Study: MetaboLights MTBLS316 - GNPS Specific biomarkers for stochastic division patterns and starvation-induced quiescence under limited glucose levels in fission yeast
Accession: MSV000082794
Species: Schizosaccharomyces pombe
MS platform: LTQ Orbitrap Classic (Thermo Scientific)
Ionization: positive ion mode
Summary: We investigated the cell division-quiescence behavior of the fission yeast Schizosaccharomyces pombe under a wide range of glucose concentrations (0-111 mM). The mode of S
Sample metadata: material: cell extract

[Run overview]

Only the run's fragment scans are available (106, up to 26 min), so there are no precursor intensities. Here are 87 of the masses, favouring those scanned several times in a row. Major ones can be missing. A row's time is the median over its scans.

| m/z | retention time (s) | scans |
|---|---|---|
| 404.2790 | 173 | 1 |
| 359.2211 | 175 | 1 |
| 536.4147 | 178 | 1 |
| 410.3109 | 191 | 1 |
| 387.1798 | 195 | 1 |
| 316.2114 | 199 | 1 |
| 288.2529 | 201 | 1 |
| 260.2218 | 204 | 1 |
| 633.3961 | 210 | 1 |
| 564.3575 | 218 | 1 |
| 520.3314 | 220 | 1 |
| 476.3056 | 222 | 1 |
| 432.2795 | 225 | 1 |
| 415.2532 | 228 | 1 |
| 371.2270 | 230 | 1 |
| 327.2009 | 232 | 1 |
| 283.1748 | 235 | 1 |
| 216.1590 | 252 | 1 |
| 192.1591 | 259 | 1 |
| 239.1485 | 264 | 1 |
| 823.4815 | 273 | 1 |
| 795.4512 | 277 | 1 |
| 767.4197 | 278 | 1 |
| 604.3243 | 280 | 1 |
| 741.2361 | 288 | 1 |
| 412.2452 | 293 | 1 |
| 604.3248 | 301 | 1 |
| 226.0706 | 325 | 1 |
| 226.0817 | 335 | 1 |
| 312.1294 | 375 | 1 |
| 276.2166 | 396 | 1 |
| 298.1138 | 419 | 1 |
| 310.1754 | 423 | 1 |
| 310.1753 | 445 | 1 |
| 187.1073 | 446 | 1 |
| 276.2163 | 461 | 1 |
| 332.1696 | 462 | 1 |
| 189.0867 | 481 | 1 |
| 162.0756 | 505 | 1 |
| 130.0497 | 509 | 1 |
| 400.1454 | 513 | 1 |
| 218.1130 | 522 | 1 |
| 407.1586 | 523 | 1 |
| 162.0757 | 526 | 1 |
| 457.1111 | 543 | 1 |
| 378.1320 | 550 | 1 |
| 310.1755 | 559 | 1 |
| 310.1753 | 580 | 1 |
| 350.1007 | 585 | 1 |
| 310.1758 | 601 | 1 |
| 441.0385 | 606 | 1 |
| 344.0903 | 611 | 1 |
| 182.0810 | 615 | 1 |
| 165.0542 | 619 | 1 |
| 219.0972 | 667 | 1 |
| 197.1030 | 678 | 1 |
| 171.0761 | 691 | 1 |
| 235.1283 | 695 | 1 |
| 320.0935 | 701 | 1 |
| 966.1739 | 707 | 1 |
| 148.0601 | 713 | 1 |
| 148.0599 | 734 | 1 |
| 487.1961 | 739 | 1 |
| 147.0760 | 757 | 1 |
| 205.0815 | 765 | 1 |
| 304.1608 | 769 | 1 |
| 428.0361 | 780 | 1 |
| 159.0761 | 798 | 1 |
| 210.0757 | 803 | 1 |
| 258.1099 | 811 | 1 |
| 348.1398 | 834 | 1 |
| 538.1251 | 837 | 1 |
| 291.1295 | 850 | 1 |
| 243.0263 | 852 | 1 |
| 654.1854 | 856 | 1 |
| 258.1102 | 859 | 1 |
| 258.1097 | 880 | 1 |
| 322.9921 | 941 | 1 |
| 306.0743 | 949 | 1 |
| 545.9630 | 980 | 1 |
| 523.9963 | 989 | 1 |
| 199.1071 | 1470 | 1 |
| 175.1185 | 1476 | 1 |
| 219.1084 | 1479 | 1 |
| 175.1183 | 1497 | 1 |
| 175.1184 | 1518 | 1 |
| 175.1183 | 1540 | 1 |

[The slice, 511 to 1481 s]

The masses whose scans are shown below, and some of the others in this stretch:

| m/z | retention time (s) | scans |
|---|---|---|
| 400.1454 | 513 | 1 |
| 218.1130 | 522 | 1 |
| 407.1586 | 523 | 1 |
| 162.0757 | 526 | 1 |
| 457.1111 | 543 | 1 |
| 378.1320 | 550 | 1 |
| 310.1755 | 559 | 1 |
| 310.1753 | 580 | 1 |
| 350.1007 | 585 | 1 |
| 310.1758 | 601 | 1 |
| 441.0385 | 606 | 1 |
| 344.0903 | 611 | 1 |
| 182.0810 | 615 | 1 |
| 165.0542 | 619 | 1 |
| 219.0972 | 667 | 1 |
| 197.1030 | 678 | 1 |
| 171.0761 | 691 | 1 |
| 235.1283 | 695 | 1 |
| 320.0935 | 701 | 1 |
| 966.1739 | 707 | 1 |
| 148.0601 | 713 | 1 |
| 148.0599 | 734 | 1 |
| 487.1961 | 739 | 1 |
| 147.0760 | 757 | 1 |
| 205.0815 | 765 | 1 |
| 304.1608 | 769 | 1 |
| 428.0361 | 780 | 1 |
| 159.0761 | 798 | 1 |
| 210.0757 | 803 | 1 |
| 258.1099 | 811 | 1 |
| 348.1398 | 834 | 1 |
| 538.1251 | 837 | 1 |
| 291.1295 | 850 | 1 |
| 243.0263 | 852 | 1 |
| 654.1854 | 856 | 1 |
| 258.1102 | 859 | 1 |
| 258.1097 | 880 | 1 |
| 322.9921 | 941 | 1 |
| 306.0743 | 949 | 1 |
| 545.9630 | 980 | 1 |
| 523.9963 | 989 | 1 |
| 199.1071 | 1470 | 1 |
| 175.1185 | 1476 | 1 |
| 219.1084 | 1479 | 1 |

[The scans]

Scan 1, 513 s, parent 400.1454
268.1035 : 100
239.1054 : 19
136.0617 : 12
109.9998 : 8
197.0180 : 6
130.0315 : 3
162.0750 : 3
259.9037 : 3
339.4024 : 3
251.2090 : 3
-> Tentative composition C15H22N5O8+. (p = 0.60).
Possible structures for C15H21N5O8 [M+H]+ (probability):
  OCC1OC(Nc2ncnc3c2ncn3C2OC(CO)C(O)C2O)C(O)C1O: 19%
  Nc1ncnc2c1ncn2C1OC(COC2OC(CO)C(O)C2O)C(O)C1O: 11%
  N=c1c2ncn(C3OC(CO)C(O)C3O)c2ncn1C1OC(CO)C(O)C1O: 6%
  Nc1ncnc2c1ncn2C1OC(COC2OCC(O)C(O)C2O)C(O)C1O: 5%
  something else: 59%
Annotated peaks:
  m/z 268.1035 C10H14N5O4+
  m/z 239.1054 C14H13N3O+•
  m/z 197.0180 C7H5N2O5+
  m/z 136.0617 C5H6N5+

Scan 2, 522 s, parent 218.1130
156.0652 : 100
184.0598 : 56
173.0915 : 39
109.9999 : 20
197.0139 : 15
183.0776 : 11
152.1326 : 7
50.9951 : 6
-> Likely formula C8H15N3O4 ([M+H]+, ion C8H16N3O4+). (p = 0.99). Likely class: Carboxylic acids and derivatives.
Possible structures for C8H15N3O4 [M+H]+ (probability):
  Alanyl-l-glutamine, CC(N)C(=O)NC(CCC(N)=O)C(=O)O: 6%
  CC(NC(CCC(N)=O)C(=O)O)C(N)=O: 5%
  something else: 89%
Annotated peaks:
  m/z 173.0915 C7H13N2O3+ (loss of CH3NO)
  m/z 156.0652 C7H10NO3+ (loss of CH6N2O)

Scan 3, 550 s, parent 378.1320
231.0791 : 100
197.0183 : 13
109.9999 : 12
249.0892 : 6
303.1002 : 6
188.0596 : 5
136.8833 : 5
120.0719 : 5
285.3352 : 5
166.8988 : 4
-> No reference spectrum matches. Candidate ion formulas, none certain: C14H24N3O7S+, score 0.11.

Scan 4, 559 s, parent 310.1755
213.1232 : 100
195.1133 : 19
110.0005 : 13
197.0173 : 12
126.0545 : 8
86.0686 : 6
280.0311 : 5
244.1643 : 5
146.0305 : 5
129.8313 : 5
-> [M+H]+ of C15H23N3O4; a weak lead is Pro-Pro-Pro, O=C(O)C1CCCN1C(=O)C1CCCN1C(=O)C1CCCN1 or something close to it. (p = 0.52).
Annotated peaks:
  m/z 244.1643 C11H22N3O3+ (loss of C4H2O)
  m/z 213.1232 C10H17N2O3+ (loss of C5H7NO)
  m/z 195.1133 C10H15N2O2+
  m/z 126.0545 C6H8NO2+

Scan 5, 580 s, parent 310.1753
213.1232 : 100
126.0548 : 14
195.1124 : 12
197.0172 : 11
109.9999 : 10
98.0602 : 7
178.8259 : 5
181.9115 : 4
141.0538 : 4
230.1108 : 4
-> [M+H]+ of C15H23N3O4; a weak lead is Pro-Pro-Pro, O=C(O)C1CCCN1C(=O)C1CCCN1C(=O)C1CCCN1 or something close to it. (p = 0.53).
Annotated peaks:
  m/z 213.1232 C10H17N2O3+ (loss of C5H7NO)
  m/z 195.1124 C10H15N2O2+
  m/z 141.0538 C7H9O3+
  m/z 126.0548 C6H8NO2+
  m/z 98.0602 C5H8NO+

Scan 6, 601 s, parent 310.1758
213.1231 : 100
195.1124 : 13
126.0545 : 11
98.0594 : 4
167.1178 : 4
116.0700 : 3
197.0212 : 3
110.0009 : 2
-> [M+H]+ of C15H23N3O4; a weak lead is Pro-Pro-Pro, O=C(O)C1CCCN1C(=O)C1CCCN1C(=O)C1CCCN1 or something close to it. (p = 0.54).
Annotated peaks:
  m/z 213.1231 C10H17N2O3+ (loss of C5H7NO)
  m/z 195.1124 C10H15N2O2+
  m/z 126.0545 C6H8NO2+
  m/z 98.0594 C5H8NO+

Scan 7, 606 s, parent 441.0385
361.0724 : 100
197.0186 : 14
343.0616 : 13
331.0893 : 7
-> Tentatively Cc1ncc(Cn2c(C)c(CCOP(=O)(O)OP(=O)(O)O)sc2=O)c(N)n1 (C12H18N4O8P2S, [M+H]+). (p = 0.55).
Possible structures for C12H18N4O8P2S [M+H]+ (probability):
  Cc1ncc(Cn2c(C)c(CCOP(=O)(O)OP(=O)(O)O)sc2=O)c(N)n1: 55%
  something else: 45%
Annotated peaks:
  m/z 361.0724 C12H18N4O5PS+ (loss of HPO3)
  m/z 343.0616 C12H16N4O4PS+ (loss of H3PO4)

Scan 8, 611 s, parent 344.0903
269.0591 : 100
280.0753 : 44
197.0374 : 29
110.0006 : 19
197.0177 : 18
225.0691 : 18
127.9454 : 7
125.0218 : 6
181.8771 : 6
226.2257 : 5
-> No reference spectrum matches. Formula: undetermined. Neutral losses: CH2O2 + H2O to 280.0753, C2H5NO2 to 269.0591.

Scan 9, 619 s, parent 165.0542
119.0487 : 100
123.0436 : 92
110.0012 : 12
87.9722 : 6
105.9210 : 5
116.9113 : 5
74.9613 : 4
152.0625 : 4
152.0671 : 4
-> Composition C9H9O3+; not identified further. (p = 0.97).
Annotated peaks:
  m/z 123.0436 C7H7O2+ (loss of C2H2O)
  m/z 119.0487 C8H7O+ (loss of CH2O2)

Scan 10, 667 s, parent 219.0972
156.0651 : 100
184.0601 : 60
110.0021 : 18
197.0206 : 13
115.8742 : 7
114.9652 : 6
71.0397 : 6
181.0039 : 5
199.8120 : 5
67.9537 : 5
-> Tentative composition C8H15N2O5+. This spectrum alone may not be enough to confirm it. (p = 0.84).
Annotated peaks:
  m/z 184.0601 C8H10NO4+ (loss of H2O + NH3)
  m/z 156.0651 C7H10NO3+ (loss of CH5NO2)

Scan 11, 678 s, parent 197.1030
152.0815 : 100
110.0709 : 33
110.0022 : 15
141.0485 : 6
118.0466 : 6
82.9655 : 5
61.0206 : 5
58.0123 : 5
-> Likely formula C8H12N4O2 ([M+H]+, ion C8H13N4O2+). (p = 0.81).
Annotated peaks:
  m/z 152.0815 C7H10N3O+ (loss of CH3NO)
  m/z 110.0709 C5H8N3+ (loss of C3H5NO2)

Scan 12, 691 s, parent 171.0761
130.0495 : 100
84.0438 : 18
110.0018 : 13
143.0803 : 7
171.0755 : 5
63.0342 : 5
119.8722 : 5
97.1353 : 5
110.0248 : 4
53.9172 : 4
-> Composition C7H11N2O3+; not identified further. A better scan would help confirm this. (p = 0.97).
Annotated peaks:
  m/z 171.0755 C7H11N2O3+ precursor
  m/z 143.0803 C6H11N2O2+ (loss of CO)
  m/z 130.0495 C5H8NO3+ (loss of C2H3N)
  m/z 84.0438 C4H6NO+ (loss of C3H5NO2)

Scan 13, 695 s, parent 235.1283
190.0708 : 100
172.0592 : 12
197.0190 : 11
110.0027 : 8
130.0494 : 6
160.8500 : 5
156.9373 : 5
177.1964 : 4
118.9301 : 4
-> Tentative composition C9H19N2O5+. This spectrum alone may not be enough to confirm it. (p = 0.62).
Possible structures for C9H15NO5 [M+NH4]+ (probability):
  2-(butanoylamino)pentanedioic acid, CCCC(=O)NC(CCC(=O)O)C(=O)O: 43%
  something else: 57%
Annotated peaks:
  m/z 190.0708 C7H12NO5+ (loss of C2H7N)
  m/z 172.0592 C7H10NO4+
  m/z 130.0494 C5H8NO3+

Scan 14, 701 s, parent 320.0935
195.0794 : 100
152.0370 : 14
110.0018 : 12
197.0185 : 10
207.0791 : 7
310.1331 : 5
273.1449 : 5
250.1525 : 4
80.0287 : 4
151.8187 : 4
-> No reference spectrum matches. Candidate ion formulas, none certain: C16H18NO4S+, score 0.38.

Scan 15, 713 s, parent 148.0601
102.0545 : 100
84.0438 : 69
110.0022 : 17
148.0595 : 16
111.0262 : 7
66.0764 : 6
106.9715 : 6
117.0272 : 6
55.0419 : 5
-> Likely formula C5H9NO4 ([M+H]+, ion C5H10NO4+). (p = 0.98).
Possible structures for C5H9NO4 [M+H]+ (probability):
  glutamic acid, NC(CCC(=O)O)C(=O)O: 30%
  2-(2,3-dihydroxypropylideneamino)acetic acid, O=C(O)CN=CC(O)CO: 10%
  threo-beta-Methylaspartic acid, CC(C(=O)O)C(N)C(=O)O: 10%
  4-Hydroxyglutamate semialdehyde, NC(CC(O)C=O)C(=O)O: 4%
  something else: 46%
Annotated peaks:
  m/z 148.0595 C5H10NO4+ precursor
  m/z 102.0545 C4H8NO2+ (loss of CH2O2)
  m/z 84.0438 C4H6NO+ (loss of CH2O2 + H2O)

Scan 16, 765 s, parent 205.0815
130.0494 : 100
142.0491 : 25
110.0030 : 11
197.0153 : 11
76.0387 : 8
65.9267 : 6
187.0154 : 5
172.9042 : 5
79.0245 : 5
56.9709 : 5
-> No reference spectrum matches. Formula: undetermined. Neutral losses: C2H5NO2 to 130.0494. Small ions: 142.0491 C6H8NO3+, 130.0494 C5H8NO3+, 76.0387 C2H6NO2+.

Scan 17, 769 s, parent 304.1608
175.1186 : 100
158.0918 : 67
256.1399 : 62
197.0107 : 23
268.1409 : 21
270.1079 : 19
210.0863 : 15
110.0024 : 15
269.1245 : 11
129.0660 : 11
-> Likely formula C11H21N5O5 ([M+H]+, ion C11H22N5O5+). (p = 0.78).
Annotated peaks:
  m/z 269.1245 C11H17N4O4+ (loss of H2O + NH3)
  m/z 268.1409 C11H18N5O3+ (loss of 2 H2O)
  m/z 256.1399 C10H18N5O3+ (loss of CH4O2)
  m/z 210.0863 C9H12N3O3+
  m/z 175.1186 C6H15N4O2+
  m/z 158.0918 C6H12N3O2+
  m/z 129.0660 C5H9N2O2+

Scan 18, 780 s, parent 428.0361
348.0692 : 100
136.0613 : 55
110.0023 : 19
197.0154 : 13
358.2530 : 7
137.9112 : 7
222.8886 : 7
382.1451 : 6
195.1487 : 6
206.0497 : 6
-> Tentatively Adenosine 5'-diphosphate, Nc1ncnc2c1ncn2C1OC(COP(=O)(O)OP(=O)(O)O)C(O)C1O (C10H15N5O10P2, [M+H]+). (p = 0.65). Likely class: Purine nucleotides.
Possible structures for C10H15N5O10P2 [M+H]+ (probability):
  Adenosine 5'-diphosphate, Nc1ncnc2c1ncn2C1OC(COP(=O)(O)OP(=O)(O)O)C(O)C1O: 65%
  Adenosine 3',5'-diphosphate, Nc1ncnc2c1ncn2C1OC(COP(=O)(O)O)C(OP(=O)(O)O)C1O: 4%
  something else: 31%
Annotated peaks:
  m/z 348.0692 C10H15N5O7P+ (loss of HPO3)
  m/z 136.0613 C5H6N5+

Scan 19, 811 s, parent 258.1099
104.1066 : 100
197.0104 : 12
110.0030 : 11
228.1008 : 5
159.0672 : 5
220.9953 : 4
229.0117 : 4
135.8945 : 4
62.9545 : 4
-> Tentative composition C8H21NO6P+. (p = 0.82). Likely class: Glycerophospholipids.
Annotated peaks:
  m/z 104.1066 C5H14NO+

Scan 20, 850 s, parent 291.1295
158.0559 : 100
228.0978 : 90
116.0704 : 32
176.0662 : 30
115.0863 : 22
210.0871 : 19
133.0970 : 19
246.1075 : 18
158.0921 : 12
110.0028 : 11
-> Likely Argininosuccinic acid, N=C(NCCCC(N)C(=O)O)NC(CC(=O)O)C(=O)O (C10H18N4O6, [M+H]+). (p = 0.72). Likely class: Carboxylic acids and derivatives.
Possible structures for C10H18N4O6 [M+H]+ (probability):
  Argininosuccinic acid, N=C(NCCCC(N)C(=O)O)NC(CC(=O)O)C(=O)O: 72%
  something else: 28%
Annotated peaks:
  m/z 246.1075 C9H16N3O5+ (loss of CH3NO)
  m/z 228.0978 C9H14N3O4+ (loss of CH5NO2)
  m/z 210.0871 C9H12N3O3+
  m/z 176.0662 C5H10N3O4+ (piece *NC(=N)NC(CC(=O)O)C(=O)O)
  m/z 158.0921 C6H12N3O2+ (piece *C(=N)NCCCC(N)C(=O)O)
  m/z 158.0559 C5H8N3O3+
  m/z 133.0970 C5H13N2O2+ (piece *NCCCC(N)C(=O)O)
  m/z 116.0704 C5H10NO2+ (piece *CCCC(N)C(=O)O)
  m/z 115.0863 C5H11N2O+

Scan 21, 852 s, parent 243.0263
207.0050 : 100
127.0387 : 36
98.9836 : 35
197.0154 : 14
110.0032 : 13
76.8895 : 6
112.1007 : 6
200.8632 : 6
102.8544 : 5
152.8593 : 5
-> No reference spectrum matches. Candidate ion formulas, none certain: C6H12O8P+, score 0.32. Neutral losses: 2 H2O to 207.0050.

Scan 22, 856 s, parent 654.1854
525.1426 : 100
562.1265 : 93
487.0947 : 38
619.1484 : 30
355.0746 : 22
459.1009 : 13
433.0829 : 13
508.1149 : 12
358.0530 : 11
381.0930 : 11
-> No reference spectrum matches. Formula: undetermined. Neutral losses: H2O + NH3 to 619.1484, C5H7NO3 to 525.1426.

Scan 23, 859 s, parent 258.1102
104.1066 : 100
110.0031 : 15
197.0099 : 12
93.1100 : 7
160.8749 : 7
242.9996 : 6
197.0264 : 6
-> Tentative composition C8H21NO6P+. (p = 0.72).
Annotated peaks:
  m/z 104.1066 C5H14NO+

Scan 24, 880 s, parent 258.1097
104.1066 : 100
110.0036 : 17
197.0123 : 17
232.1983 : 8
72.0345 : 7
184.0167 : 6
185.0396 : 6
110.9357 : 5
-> Tentative composition C8H21NO6P+. (p = 0.76). Likely class: Glycerophospholipids.
Annotated peaks:
  m/z 104.1066 C5H14NO+

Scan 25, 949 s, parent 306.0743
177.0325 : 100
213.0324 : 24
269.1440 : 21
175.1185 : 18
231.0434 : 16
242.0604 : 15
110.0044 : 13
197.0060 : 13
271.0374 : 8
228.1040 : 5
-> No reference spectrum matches. Candidate ion formulas, none certain: C18H12NO4+, score 0.50. Neutral losses: C2H5NO2 to 231.0434, C5H7NO3 to 177.0325.

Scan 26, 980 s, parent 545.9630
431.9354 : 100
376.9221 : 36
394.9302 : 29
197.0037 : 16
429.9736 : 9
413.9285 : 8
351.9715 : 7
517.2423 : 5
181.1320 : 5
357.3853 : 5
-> Likely inorganic or metal-containing ion. (p = 0.80)

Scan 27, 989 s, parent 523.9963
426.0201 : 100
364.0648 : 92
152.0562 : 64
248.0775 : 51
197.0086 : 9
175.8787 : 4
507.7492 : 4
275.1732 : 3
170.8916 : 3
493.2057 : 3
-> Likely formula C10H16N5O14P3 ([M+H]+, ion C10H17N5O14P3+). (p = 0.96).
Annotated peaks:
  m/z 426.0201 C10H14N5O10P2+ (loss of H3PO4)
  m/z 152.0562 C5H6N5O+

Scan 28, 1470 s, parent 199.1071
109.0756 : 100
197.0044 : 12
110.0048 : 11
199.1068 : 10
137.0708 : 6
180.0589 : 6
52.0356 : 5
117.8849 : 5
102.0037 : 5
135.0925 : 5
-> Likely formula C9H14N2O3 ([M+H]+, ion C9H15N2O3+). A better scan would help confirm this. (p = 0.81).
Annotated peaks:
  m/z 199.1068 C9H15N2O3+ precursor
  m/z 137.0708 C7H9N2O+ (loss of C2H6O2)
  m/z 109.0756 C6H9N2+ (loss of C3H6O3)

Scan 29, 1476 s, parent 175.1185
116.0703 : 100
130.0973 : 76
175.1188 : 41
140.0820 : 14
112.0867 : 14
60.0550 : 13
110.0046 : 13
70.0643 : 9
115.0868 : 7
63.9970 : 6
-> [M+H]+ of C6H14N4O2; a weak lead is Arginine, NC(N)=NCCCC(N)C(=O)O or something close to it. (p = 0.63). Likely class: Carboxylic acids and derivatives.
Possible structures for C6H14N4O2 [M+H]+ (probability):
  Arginine, NC(N)=NCCCC(N)C(=O)O: 29%
  [1-amino-4-(diaminomethylideneamino)butyl] formate, NC(N)=NCCCC(N)OC=O: 4%
  3-amino-5-(diaminomethylideneamino)pentanoic acid, N=C(N)NCCC(N)CC(=O)O: 3%
  something else: 64%
Annotated peaks:
  m/z 175.1188 C6H15N4O2+ precursor
  m/z 140.0820 C6H10N3O+ (loss of H2O + NH3)
  m/z 130.0973 C5H12N3O+ (loss of CH3NO)
  m/z 116.0703 C5H10NO2+ (loss of CH5N3)
  m/z 115.0868 C5H11N2O+ (loss of CH4N2O)
  m/z 112.0867 C5H10N3+ (loss of CH5NO2)
  m/z 70.0643 C4H8N+

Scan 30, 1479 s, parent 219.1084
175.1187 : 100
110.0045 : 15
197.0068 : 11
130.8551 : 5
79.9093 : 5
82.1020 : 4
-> Tentative composition C7H15N4O4+. (p = 0.76). Likely class: Carboxylic acids and derivatives.
Annotated peaks:
  m/z 175.1187 C6H15N4O2+ (loss of CO2)

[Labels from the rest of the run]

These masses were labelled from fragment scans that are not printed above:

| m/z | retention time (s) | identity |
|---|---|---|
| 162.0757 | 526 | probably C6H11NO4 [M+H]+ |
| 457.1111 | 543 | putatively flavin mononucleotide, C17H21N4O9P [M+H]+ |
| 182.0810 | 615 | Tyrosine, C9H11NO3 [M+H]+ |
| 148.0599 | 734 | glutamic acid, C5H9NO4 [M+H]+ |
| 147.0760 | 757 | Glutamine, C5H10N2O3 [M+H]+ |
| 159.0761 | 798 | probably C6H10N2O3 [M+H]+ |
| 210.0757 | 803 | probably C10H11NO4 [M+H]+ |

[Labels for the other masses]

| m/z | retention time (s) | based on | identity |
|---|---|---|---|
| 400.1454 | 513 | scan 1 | tentatively C15H22N5O8+ |
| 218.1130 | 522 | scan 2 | probably C8H15N3O4 [M+H]+ |
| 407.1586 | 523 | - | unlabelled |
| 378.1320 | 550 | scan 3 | unlabelled |
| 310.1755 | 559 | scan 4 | tentatively Pro-Pro-Pro or an isomer, C15H23N3O4 [M+H]+ |
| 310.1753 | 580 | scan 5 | tentatively Pro-Pro-Pro or an isomer, C15H23N3O4 [M+H]+ |
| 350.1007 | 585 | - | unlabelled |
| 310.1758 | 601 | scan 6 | tentatively Pro-Pro-Pro or an isomer, C15H23N3O4 [M+H]+ |
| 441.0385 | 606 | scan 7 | tentatively Cc1ncc(Cn2c(C)c(CCOP(=O)(O)OP(=O)(O)O)sc2=O)c(N)n1, C12H18N4O8P2S [M+H]+ |
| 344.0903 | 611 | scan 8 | unlabelled |
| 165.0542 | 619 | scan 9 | C9H9O3+ |
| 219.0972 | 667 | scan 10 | tentatively C8H15N2O5+ |
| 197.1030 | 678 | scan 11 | probably C8H12N4O2 [M+H]+ |
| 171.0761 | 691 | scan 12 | probably C7H11N2O3+ |
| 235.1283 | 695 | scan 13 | tentatively C9H19N2O5+ |
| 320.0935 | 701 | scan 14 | unlabelled |
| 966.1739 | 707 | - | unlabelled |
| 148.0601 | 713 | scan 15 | probably C5H9NO4 [M+H]+ |
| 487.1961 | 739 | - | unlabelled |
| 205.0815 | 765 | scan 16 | unlabelled |
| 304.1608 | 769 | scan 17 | probably C11H21N5O5 [M+H]+ |
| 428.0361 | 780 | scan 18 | tentatively Adenosine 5'-diphosphate, C10H15N5O10P2 [M+H]+ |
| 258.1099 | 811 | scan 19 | tentatively C8H21NO6P+ |
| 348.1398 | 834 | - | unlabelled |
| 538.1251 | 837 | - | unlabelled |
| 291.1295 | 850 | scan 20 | likely Argininosuccinic acid, C10H18N4O6 [M+H]+ |
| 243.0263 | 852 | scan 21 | unlabelled |
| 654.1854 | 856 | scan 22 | unlabelled |
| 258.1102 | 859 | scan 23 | tentatively C8H21NO6P+ |
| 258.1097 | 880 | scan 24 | tentatively C8H21NO6P+ |
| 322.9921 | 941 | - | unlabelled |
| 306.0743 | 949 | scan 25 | unlabelled |
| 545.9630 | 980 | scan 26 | probably an inorganic or metal-containing ion |
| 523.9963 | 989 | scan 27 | probably C10H16N5O14P3 [M+H]+ |
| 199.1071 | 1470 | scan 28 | probably C9H14N2O3 [M+H]+ |
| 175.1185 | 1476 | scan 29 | tentatively Arginine or an isomer, C6H14N4O2 [M+H]+ |
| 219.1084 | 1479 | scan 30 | tentatively C7H15N4O4+ |